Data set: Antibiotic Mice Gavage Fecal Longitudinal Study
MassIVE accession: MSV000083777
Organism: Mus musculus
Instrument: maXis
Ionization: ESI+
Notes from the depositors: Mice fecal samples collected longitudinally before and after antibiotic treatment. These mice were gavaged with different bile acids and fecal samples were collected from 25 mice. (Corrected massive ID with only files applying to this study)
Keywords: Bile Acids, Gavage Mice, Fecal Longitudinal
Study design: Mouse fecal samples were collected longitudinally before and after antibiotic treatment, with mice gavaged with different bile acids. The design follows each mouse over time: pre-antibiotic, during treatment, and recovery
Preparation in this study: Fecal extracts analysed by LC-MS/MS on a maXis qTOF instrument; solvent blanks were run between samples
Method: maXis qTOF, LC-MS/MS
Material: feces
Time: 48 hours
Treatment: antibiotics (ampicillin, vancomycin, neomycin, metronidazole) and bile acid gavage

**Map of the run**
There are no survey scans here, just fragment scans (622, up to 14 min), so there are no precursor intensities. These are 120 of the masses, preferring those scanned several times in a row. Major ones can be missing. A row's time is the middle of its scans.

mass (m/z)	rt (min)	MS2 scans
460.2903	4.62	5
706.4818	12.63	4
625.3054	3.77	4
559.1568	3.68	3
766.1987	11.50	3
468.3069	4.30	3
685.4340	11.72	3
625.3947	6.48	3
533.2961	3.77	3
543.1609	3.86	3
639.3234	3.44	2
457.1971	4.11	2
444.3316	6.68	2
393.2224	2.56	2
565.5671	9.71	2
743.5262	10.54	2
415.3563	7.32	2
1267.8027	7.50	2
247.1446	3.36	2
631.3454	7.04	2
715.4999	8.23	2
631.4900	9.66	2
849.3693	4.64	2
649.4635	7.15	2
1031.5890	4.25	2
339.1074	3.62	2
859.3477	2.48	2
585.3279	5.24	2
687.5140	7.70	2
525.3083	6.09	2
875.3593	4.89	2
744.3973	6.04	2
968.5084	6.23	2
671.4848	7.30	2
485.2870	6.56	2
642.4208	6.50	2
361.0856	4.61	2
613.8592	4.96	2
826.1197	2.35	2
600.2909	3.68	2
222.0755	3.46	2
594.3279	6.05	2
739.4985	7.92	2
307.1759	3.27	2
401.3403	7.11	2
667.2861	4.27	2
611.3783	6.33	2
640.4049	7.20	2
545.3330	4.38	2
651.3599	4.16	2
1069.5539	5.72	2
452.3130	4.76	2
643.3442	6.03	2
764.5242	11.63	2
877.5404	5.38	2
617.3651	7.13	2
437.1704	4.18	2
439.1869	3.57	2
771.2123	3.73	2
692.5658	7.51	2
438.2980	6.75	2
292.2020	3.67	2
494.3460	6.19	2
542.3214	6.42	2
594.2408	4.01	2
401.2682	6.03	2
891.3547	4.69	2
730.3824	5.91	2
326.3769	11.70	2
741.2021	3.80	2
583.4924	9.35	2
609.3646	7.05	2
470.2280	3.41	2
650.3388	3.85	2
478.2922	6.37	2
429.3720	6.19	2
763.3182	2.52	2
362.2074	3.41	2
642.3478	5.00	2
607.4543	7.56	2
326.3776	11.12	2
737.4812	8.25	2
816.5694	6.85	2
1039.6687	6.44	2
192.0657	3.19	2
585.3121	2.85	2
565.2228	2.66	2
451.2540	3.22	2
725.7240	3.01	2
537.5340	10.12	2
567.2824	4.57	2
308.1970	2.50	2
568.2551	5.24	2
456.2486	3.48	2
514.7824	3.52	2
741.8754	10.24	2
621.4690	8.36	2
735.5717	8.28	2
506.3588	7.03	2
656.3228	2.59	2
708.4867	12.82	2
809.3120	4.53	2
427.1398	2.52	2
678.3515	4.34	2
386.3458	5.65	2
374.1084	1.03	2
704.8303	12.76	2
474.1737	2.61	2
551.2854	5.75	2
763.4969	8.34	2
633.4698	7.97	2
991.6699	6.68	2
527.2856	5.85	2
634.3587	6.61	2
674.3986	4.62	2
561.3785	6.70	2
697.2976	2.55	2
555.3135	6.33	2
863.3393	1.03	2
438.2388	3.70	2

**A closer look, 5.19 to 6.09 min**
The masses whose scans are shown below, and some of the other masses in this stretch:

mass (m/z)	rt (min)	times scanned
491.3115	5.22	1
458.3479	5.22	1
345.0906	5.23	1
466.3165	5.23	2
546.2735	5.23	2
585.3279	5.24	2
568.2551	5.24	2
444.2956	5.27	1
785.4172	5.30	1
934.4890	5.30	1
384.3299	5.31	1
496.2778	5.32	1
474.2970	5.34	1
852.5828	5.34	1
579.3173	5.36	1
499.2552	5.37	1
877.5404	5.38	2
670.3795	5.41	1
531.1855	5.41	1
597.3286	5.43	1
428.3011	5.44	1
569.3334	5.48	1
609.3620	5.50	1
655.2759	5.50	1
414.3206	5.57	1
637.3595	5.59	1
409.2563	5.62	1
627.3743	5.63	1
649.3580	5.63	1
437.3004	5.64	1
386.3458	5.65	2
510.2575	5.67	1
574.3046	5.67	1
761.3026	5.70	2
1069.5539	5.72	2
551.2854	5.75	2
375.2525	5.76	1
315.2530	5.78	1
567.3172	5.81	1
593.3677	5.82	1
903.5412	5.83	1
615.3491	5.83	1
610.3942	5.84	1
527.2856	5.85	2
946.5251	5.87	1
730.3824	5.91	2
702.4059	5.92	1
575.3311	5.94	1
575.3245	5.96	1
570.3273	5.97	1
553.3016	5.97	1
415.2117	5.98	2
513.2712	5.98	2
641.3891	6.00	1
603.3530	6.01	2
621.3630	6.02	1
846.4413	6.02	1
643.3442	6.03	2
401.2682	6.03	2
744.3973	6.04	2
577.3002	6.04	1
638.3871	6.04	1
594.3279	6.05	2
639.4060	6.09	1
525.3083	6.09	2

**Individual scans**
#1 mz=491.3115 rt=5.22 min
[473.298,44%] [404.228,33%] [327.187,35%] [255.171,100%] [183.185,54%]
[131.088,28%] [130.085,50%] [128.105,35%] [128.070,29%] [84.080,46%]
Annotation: Tentative composition C27H43N2O6+. Confidence 0.65.
Structure candidates for C27H42N2O6 [M+H]+, most likely first:
0.21 CC12CCC(=O)C=C1CCC1C2C(O)CC2(C)C1CCC2(O)C(=O)COC(=O)C(N)CCCCN
0.79 something else
Peak assignments:
473.298: C27H41N2O5+ (H2O lost)
404.228: C22H32N2O5+•
255.171: C13H23N2O3+
183.185: C11H23N2+
130.085: C6H12NO2+
128.070: C6H10NO2+
84.080: C5H10N+

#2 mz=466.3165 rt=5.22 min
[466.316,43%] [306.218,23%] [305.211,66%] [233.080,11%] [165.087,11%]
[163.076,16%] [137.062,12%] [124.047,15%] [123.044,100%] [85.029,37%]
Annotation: Tentative composition C26H44NO6+. Confidence 0.85.
Peak assignments:
466.316: C26H44NO6+ precursor
306.218: C19H30O3+•
305.211: C19H29O3+ (C7H15NO3 lost)
233.080: C13H13O4+
123.044: C7H7O2+
85.029: C4H5O2+

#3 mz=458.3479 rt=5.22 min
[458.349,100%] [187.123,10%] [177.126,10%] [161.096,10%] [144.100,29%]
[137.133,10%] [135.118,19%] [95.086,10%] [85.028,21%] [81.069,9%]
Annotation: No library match. Formula: undetermined. Small ions: 95.086 C7H11+, 85.028 C4H5O2+, 81.069 C6H9+.

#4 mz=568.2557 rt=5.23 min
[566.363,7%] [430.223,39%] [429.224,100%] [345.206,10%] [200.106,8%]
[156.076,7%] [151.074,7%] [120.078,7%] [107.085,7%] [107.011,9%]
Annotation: Likely formula C26H43NO9S ([M+Na]+, ion C26H43NNaO9S+). Another ion of the same compound would help confirm this. Confidence 0.88.
Peak assignments:
429.224: C23H34NaO6+ (C3H9NO3S lost)
200.106: C13H14NO+
151.074: C7H12NaO2+
120.078: C6H11NNa+
107.085: C8H11+

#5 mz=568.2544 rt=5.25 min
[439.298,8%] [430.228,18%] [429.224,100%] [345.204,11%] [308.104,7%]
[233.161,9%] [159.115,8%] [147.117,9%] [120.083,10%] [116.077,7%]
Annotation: Likely formula C26H43NO9S ([M+Na]+, ion C26H43NNaO9S+). Another ion of the same compound would help confirm this. Confidence 0.88.
Peak assignments:
429.224: C23H34NaO6+ (C3H9NO3S lost)
345.204: C19H30NaO4+
147.117: C11H15+
120.083: C5H14NS+

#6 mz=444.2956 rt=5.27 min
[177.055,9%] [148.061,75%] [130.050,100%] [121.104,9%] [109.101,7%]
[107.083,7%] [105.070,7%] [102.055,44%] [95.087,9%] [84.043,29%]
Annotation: [M+H]+ of C23H41NO7; a weak lead is 2-(17-carboxyheptadecanoylamino)pentanedioic acid, O=C(O)CCCCCCCCCCCCCCCCC(=O)NC(CCC(=O)O)C(=O)O or something close to it. Confidence 0.52. Likely class: Carboxylic acids and derivatives.
Structure candidates for C23H41NO7 [M+H]+, most likely first:
0.17 2-(17-carboxyheptadecanoylamino)pentanedioic acid, O=C(O)CCCCCCCCCCCCCCCCC(=O)NC(CCC(=O)O)C(=O)O
0.05 O=C(O)CCC(NC(=O)CCCCCCCC1OC1CCCCCCCCO)C(=O)O (in silico)
0.04 CCCCCCC(O)CC1OC1CCCCCCCC(=O)NC(CCC(=O)O)C(=O)O (in silico)
0.74 something else
Peak assignments:
177.055: C10H9O3+
148.061: C5H10NO4+
130.050: C5H8NO3+
109.101: C8H13+
105.070: C8H9+
102.055: C4H8NO2+
84.043: C4H6NO+

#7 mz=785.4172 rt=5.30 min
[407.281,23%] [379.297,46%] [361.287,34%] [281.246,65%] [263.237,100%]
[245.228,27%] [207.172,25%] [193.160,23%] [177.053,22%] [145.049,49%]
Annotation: Likely formula C36H64O18 ([M+H]+, ion C36H65O18+).

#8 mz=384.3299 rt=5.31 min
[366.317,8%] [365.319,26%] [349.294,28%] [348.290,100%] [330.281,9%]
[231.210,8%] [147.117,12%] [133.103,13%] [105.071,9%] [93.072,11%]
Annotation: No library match. Formula: undetermined. Small ions: 147.117 C11H15+.

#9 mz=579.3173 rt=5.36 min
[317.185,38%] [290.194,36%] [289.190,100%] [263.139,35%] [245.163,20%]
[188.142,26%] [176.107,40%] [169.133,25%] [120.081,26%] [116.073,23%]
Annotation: Likely formula C32H42N4O6 ([M+H]+, ion C32H43N4O6+). Confidence 0.80.
Peak assignments:
317.185: C18H25N2O3+
289.190: C17H25N2O2+
263.139: C14H19N2O3+
188.142: C13H18N+
176.107: C11H14NO+
169.133: C9H17N2O+
120.081: C8H10N+

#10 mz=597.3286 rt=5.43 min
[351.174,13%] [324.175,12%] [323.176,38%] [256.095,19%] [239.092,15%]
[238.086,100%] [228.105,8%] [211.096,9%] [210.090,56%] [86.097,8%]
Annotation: Tentative composition C32H45N4O7+. Another ion of the same compound would help confirm this. Confidence 0.75.
Peak assignments:
256.095: C15H14NO3+
238.086: C15H12NO2+
210.090: C14H12NO+
86.097: C5H12N+

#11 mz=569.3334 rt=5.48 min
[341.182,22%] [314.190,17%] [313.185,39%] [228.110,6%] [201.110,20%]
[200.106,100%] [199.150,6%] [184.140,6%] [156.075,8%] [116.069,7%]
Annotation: Tentative composition C31H45N4O6+. Confidence 0.55.
Peak assignments:
341.182: C15H25N4O5+
313.185: C14H25N4O4+
200.106: C13H14NO+
116.069: C5H10NO2+

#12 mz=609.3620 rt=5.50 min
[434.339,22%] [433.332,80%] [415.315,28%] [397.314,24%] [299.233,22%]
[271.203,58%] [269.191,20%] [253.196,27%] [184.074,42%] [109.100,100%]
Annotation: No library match. Formula: undetermined. Small ions: 109.100 C8H13+.

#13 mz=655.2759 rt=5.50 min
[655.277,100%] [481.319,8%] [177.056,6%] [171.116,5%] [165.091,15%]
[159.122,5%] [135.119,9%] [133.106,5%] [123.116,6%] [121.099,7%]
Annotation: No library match. Formula: undetermined. Small ions: 171.116 C13H15+, 123.116 C9H15+.

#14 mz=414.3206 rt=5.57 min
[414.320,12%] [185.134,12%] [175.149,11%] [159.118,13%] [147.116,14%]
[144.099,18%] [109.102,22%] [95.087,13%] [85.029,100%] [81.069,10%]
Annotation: Tentative composition C23H44NO5+. Confidence 0.57.
Peak assignments:
414.320: C23H44NO5+ precursor
147.116: C11H15+
109.102: C8H13+
85.029: C4H5O2+
81.069: C6H9+

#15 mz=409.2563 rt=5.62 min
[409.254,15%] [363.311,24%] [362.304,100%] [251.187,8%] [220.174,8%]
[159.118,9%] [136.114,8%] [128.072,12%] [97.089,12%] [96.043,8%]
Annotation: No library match. Formula: undetermined.

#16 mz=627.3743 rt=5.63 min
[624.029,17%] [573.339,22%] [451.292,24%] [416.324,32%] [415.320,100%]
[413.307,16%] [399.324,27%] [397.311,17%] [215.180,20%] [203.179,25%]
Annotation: Likely formula C33H54O11 ([M+H]+, ion C33H55O11+). Confidence 0.73.
Peak assignments:
573.339: C33H49O8+ (3 H2O lost)
415.320: C27H43O3+
399.324: C27H43O2+
397.311: C27H41O2+
215.180: C16H23+
203.179: C15H23+

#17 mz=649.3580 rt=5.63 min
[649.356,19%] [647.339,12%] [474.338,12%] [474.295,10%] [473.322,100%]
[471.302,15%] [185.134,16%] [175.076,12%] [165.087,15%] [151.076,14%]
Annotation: Elutes with scan 16, and together they fit one molecule, C33H54O11, as [M+H]+ there and [M+Na]+ here. That would make the ion C33H54NaO11+.
Peak assignments:
649.356: C33H54NaO11+ precursor
473.322: C27H46NaO5+ (C6H8O6 lost)
151.076: C9H11O2+

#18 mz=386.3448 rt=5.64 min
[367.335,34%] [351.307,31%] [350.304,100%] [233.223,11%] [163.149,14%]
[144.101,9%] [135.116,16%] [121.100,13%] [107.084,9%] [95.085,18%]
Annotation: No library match. Formula: undetermined. Small ions: 135.116 C10H15+, 121.100 C9H13+, 95.085 C7H11+.

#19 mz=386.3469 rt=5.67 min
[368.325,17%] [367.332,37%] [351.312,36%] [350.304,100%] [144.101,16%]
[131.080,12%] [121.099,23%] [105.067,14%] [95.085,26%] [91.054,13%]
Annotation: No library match. Formula: undetermined. Small ions: 144.101 C7H14NO2+, 95.085 C7H11+, 91.054 C7H7+.

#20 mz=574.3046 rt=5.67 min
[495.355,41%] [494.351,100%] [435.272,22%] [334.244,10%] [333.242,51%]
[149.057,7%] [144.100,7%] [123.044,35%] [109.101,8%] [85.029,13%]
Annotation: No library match. Formula: undetermined. Small ions: 123.044 C7H7O2+, 109.101 C8H13+.

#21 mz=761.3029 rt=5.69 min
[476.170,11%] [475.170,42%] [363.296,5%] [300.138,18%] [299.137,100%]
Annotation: Tentative composition C39H45N4O12+.

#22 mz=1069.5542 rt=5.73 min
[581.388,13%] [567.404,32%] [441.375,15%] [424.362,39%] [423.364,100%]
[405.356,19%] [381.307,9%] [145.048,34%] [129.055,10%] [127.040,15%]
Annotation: Tentative composition C54H85O21+.

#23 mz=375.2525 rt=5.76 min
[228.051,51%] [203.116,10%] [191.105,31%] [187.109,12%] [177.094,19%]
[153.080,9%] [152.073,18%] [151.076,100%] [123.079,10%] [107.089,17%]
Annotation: Tentative composition C23H35O4+. Some main peaks are unassigned, so the spectrum may be mixed.

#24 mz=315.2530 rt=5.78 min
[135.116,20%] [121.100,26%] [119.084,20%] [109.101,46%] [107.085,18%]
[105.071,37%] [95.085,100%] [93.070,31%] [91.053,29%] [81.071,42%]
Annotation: Likely formula C18H34O4 ([M+H]+, ion C18H35O4+). This scan alone may not settle the call. Confidence 0.85.
Peak assignments:
135.116: C10H15+
109.101: C8H13+
107.085: C8H11+
95.085: C7H11+
93.070: C7H9+
91.053: C7H7+
81.071: C6H9+

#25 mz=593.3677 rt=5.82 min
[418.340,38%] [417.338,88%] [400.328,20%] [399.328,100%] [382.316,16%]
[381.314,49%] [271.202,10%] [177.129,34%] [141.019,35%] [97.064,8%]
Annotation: Composition C33H53O9+; not identified further. This scan alone may not settle the call.

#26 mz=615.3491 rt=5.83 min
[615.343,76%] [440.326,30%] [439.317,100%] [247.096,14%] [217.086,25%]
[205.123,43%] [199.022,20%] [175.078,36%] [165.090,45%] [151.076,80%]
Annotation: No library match. Formula: undetermined. Neutral losses: C6H8O6 to 439.317.

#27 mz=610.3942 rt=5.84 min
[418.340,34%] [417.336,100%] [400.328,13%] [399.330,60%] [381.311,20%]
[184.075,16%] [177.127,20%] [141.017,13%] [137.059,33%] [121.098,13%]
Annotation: Tentative composition C33H56NO9+. Another ion of the same compound would help confirm this. Confidence 0.85.
Peak assignments:
417.336: C27H45O3+ (C6H11NO6 lost)
184.075: C12H10NO+
177.127: C12H17O+
141.017: C6H5O4+
137.059: C8H9O2+

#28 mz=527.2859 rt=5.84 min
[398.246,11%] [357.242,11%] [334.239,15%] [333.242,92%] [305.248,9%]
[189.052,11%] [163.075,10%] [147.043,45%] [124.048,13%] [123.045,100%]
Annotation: Tentative composition C27H43O10+. Another ion of the same compound would help confirm this.

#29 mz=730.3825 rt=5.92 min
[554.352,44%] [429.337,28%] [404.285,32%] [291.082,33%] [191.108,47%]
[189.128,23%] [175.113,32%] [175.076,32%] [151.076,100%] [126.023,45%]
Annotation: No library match. Formula: undetermined. Neutral losses: C6H8O6 to 554.352.

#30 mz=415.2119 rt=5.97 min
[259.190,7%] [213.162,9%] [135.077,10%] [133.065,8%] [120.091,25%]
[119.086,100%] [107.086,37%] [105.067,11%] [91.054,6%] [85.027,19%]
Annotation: Composition C24H31O6+; not identified further. Confidence 0.98.
Structure candidates, most likely first:
0.23 Gelomulide O, CC(=O)OC1CC(OC(C)=O)C2(C)C(CCC34OC3C3=C(C)C(=O)OC3CC42)C1(C)C as [M+H-H2O]+
0.21 Dimethyldibenzylidene sorbitol, Cc1ccc(C2OC3COC(c4ccc(C)c(C)c4)OC3C(C(O)CO)O2)cc1C as [M+H]+
0.56 something else
Peak assignments:
133.065: C9H9O+
119.086: C9H11+
107.086: C8H11+
91.054: C7H7+

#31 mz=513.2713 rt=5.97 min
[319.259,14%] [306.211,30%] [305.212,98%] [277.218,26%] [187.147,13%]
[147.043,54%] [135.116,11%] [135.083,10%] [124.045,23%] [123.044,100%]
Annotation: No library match. Formula: undetermined. Small ions: 135.116 C10H15+, 123.044 C7H7O2+.

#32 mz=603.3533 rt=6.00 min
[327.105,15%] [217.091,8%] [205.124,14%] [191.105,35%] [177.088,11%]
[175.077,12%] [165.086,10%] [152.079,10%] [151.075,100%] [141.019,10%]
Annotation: Tentative composition C34H51O9+. This scan alone may not settle the call.

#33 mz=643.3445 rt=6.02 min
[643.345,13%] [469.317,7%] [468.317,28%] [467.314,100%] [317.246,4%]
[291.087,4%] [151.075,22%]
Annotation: Likely formula C34H52O10 ([M+Na]+, ion C34H52NaO10+). Confidence 0.83.
Peak assignments:
643.345: C34H52NaO10+ precursor
317.246: C21H33O2+
151.075: C9H11O2+

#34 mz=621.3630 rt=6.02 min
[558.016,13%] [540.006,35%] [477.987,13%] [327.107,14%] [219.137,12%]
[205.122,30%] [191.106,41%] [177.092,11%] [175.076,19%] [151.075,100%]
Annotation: Appears at about the same time as scan 33, and together they fit one molecule, C34H52O10, as [M+Na]+ there and [M+H]+ here. The ion is then C34H53O10+.
Peak assignments:
327.107: C15H19O8+
219.137: C14H19O2+
205.122: C13H17O2+
191.106: C12H15O2+
175.076: C11H11O2+
151.075: C9H11O2+

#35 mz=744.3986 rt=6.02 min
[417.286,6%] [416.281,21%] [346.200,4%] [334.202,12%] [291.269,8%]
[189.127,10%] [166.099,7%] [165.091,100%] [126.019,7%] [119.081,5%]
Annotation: Likely formula C37H61NO12S ([M+H]+, ion C37H62NO12S+). Confidence 0.86.
Structure candidates for C37H61NO12S [M+H]+, most likely first:
0.21 Cc1c(C)c2c(c(C)c1OC1OC(C(=O)O)C(O)C(O)C1O)CCC(C)(CCCC(C)CCCC(C)CCCC(C)C(=O)NCCS(=O)(=O)O)O2 (in silico)
0.79 something else
Peak assignments:
416.281: C22H42NO4S+
346.200: C20H28NO4+
334.202: C19H28NO4+
189.127: C13H17O+
165.091: C10H13O2+
126.019: C5H4NO3+

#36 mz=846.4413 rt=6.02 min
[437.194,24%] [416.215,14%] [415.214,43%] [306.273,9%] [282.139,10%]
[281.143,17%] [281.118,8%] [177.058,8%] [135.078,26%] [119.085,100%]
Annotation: Tentative composition C48H64NO12+. Another ion of the same compound would help confirm this. Confidence 0.75.
Peak assignments:
437.194: C26H29O6+
415.214: C27H29NO3+•
119.085: C9H11+

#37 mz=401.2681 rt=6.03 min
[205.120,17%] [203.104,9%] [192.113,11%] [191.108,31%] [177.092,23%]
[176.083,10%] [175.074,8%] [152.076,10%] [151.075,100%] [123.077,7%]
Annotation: Likely formula C25H36O4 ([M+H]+, ion C25H37O4+). Confidence 0.85.
Structure candidates for C25H36O4 [M+H]+, most likely first:
0.37 11'-carboxy-gamma-tocotrienol, CC(=CCCC1(C)CCc2cc(O)c(C)c(C)c2O1)CCC=C(C)CCC(=O)O
0.05 CCOC(=O)C(=CCCC(C)=CCc1cc(OC)ccc1OC)CCC=C(C)C
0.58 something else
Peak assignments:
176.083: C11H12O2+•
175.074: C11H11O2+
151.075: C9H11O2+

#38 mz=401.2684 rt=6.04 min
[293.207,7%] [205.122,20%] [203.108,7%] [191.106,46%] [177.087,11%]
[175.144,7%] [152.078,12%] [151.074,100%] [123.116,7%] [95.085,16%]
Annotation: Likely formula C25H36O4 ([M+H]+, ion C25H37O4+). This scan alone may not settle the call. Confidence 0.76.
Structure candidates for C25H36O4 [M+H]+, most likely first:
0.26 11'-carboxy-gamma-tocotrienol, CC(=CCCC1(C)CCc2cc(O)c(C)c(C)c2O1)CCC=C(C)CCC(=O)O
0.74 something else
Peak assignments:
205.122: C13H17O2+ (C12H20O2 lost)
191.106: C12H15O2+
151.074: C9H11O2+
123.116: C9H15+
95.085: C7H11+

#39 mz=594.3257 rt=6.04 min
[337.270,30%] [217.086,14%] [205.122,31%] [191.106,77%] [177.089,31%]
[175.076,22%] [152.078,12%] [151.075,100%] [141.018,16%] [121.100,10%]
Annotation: Tentative composition C31H48NO10+. Another ion of the same compound would help confirm this. Confidence 0.66.
Peak assignments:
217.086: C13H13O3+
205.122: C13H17O2+
191.106: C12H15O2+
151.075: C9H11O2+
141.018: C6H5O4+
121.100: C9H13+

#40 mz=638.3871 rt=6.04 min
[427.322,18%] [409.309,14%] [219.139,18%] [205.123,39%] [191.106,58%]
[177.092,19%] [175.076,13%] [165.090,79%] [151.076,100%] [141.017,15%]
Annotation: Appears at about the same time as scan 33, and together they fit one molecule, C34H52O10, as [M+Na]+ there and [M+NH4]+ here. The ion is then C34H56NO10+.

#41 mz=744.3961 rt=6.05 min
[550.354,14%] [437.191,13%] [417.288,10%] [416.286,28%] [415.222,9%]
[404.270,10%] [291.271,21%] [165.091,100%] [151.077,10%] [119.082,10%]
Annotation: Likely formula C37H61NO12S ([M+H]+, ion C37H62NO12S+). This scan alone may not settle the call. Confidence 0.84.
Structure candidates for C37H61NO12S [M+H]+, most likely first:
0.17 Cc1c(C)c2c(c(C)c1OC1OC(C(=O)O)C(O)C(O)C1O)CCC(C)(CCCC(C)CCCC(C)CCCC(C)C(=O)NCCS(=O)(=O)O)O2 (in silico)
0.83 something else
Peak assignments:
165.091: C10H13O2+

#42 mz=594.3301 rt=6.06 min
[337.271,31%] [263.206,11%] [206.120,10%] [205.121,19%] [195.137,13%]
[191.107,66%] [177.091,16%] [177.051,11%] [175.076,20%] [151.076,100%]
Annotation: Tentative composition C31H48NO10+. Another ion of the same compound would help confirm this. Confidence 0.53.
Peak assignments:
195.137: C12H19O2+
191.107: C12H15O2+
177.091: C11H13O2+
151.076: C9H11O2+

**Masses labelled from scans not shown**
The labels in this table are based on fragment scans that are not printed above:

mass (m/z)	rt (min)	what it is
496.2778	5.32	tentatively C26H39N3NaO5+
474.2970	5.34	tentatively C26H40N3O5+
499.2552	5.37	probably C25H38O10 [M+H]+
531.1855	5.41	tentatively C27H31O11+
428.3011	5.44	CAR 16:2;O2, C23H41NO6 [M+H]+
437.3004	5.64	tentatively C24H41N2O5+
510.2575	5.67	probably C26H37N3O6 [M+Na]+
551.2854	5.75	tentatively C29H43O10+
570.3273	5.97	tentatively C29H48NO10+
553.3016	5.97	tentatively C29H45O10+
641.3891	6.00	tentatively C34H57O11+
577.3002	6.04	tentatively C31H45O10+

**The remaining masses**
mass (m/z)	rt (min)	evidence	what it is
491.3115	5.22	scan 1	tentatively C27H43N2O6+
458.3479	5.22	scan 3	unknown
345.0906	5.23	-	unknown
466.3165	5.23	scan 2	tentatively C26H44NO6+
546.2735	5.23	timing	probably [M+H]+ of the molecule that gives 568.2551 (C26H43NO9S)
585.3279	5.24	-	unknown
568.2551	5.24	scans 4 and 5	probably C26H43NO9S [M+Na]+
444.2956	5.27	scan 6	tentatively 2-(17-carboxyheptadecanoylamino)pentanedioic acid or an isomer, C23H41NO7 [M+H]+
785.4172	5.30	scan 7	probably C36H64O18 [M+H]+
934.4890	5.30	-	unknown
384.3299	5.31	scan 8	unknown
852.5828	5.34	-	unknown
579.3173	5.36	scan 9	probably C32H42N4O6 [M+H]+
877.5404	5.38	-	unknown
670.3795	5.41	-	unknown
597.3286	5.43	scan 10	tentatively C32H45N4O7+
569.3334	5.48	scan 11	tentatively C31H45N4O6+
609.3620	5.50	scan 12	unknown
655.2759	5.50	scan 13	unknown
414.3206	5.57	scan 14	tentatively C23H44NO5+
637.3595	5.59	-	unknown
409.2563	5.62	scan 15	unknown
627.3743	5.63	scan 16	probably C33H54O11 [M+H]+
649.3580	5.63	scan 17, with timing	probably [M+Na]+ of the molecule that gives 627.3743 (C33H54O11)
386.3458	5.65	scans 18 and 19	unknown
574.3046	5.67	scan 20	unknown
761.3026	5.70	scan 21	tentatively C39H45N4O12+
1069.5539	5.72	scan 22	tentatively C54H85O21+
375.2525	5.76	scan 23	tentatively C23H35O4+ (the spectrum may be mixed)
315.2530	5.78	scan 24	probably C18H34O4 [M+H]+
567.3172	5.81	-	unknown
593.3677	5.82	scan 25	probably C33H53O9+
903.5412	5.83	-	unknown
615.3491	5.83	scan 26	unknown
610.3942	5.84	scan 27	tentatively C33H56NO9+
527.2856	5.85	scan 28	tentatively C27H43O10+
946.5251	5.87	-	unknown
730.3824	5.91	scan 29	unknown
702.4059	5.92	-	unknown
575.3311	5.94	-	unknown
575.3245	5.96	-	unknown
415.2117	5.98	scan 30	C24H31O6+
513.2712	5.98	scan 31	unknown
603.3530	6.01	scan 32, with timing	probably [M+H-H2O]+ of the molecule that gives 621.3630 (C34H52O10)
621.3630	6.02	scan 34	probably C34H52O10 [M+H]+
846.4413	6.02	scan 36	tentatively C48H64NO12+
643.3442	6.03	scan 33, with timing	probably [M+Na]+ of the molecule that gives 621.3630 (C34H52O10)
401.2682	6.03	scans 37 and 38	probably C25H36O4 [M+H]+
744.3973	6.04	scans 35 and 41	probably C37H61NO12S [M+H]+
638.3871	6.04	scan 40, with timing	probably [M+NH4]+ of the molecule that gives 621.3630 (C34H52O10)
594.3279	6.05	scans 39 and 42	tentatively C31H48NO10+
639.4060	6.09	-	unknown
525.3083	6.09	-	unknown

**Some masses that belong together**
- At 5.24 min, 2 masses probably come from one molecule, C26H43NO9S: 568.2551 [M+Na]+ and 546.2735 [M+H]+.
- At 5.63 min, 2 masses probably come from one molecule, C33H54O11: 627.3743 [M+H]+ and 649.3580 [M+Na]+.
- At 6.02 min, 4 masses probably come from one molecule, C34H52O10: 621.3630 [M+H]+, 643.3442 [M+Na]+, 638.3871 [M+NH4]+ and 603.3530 [M+H-H2O]+.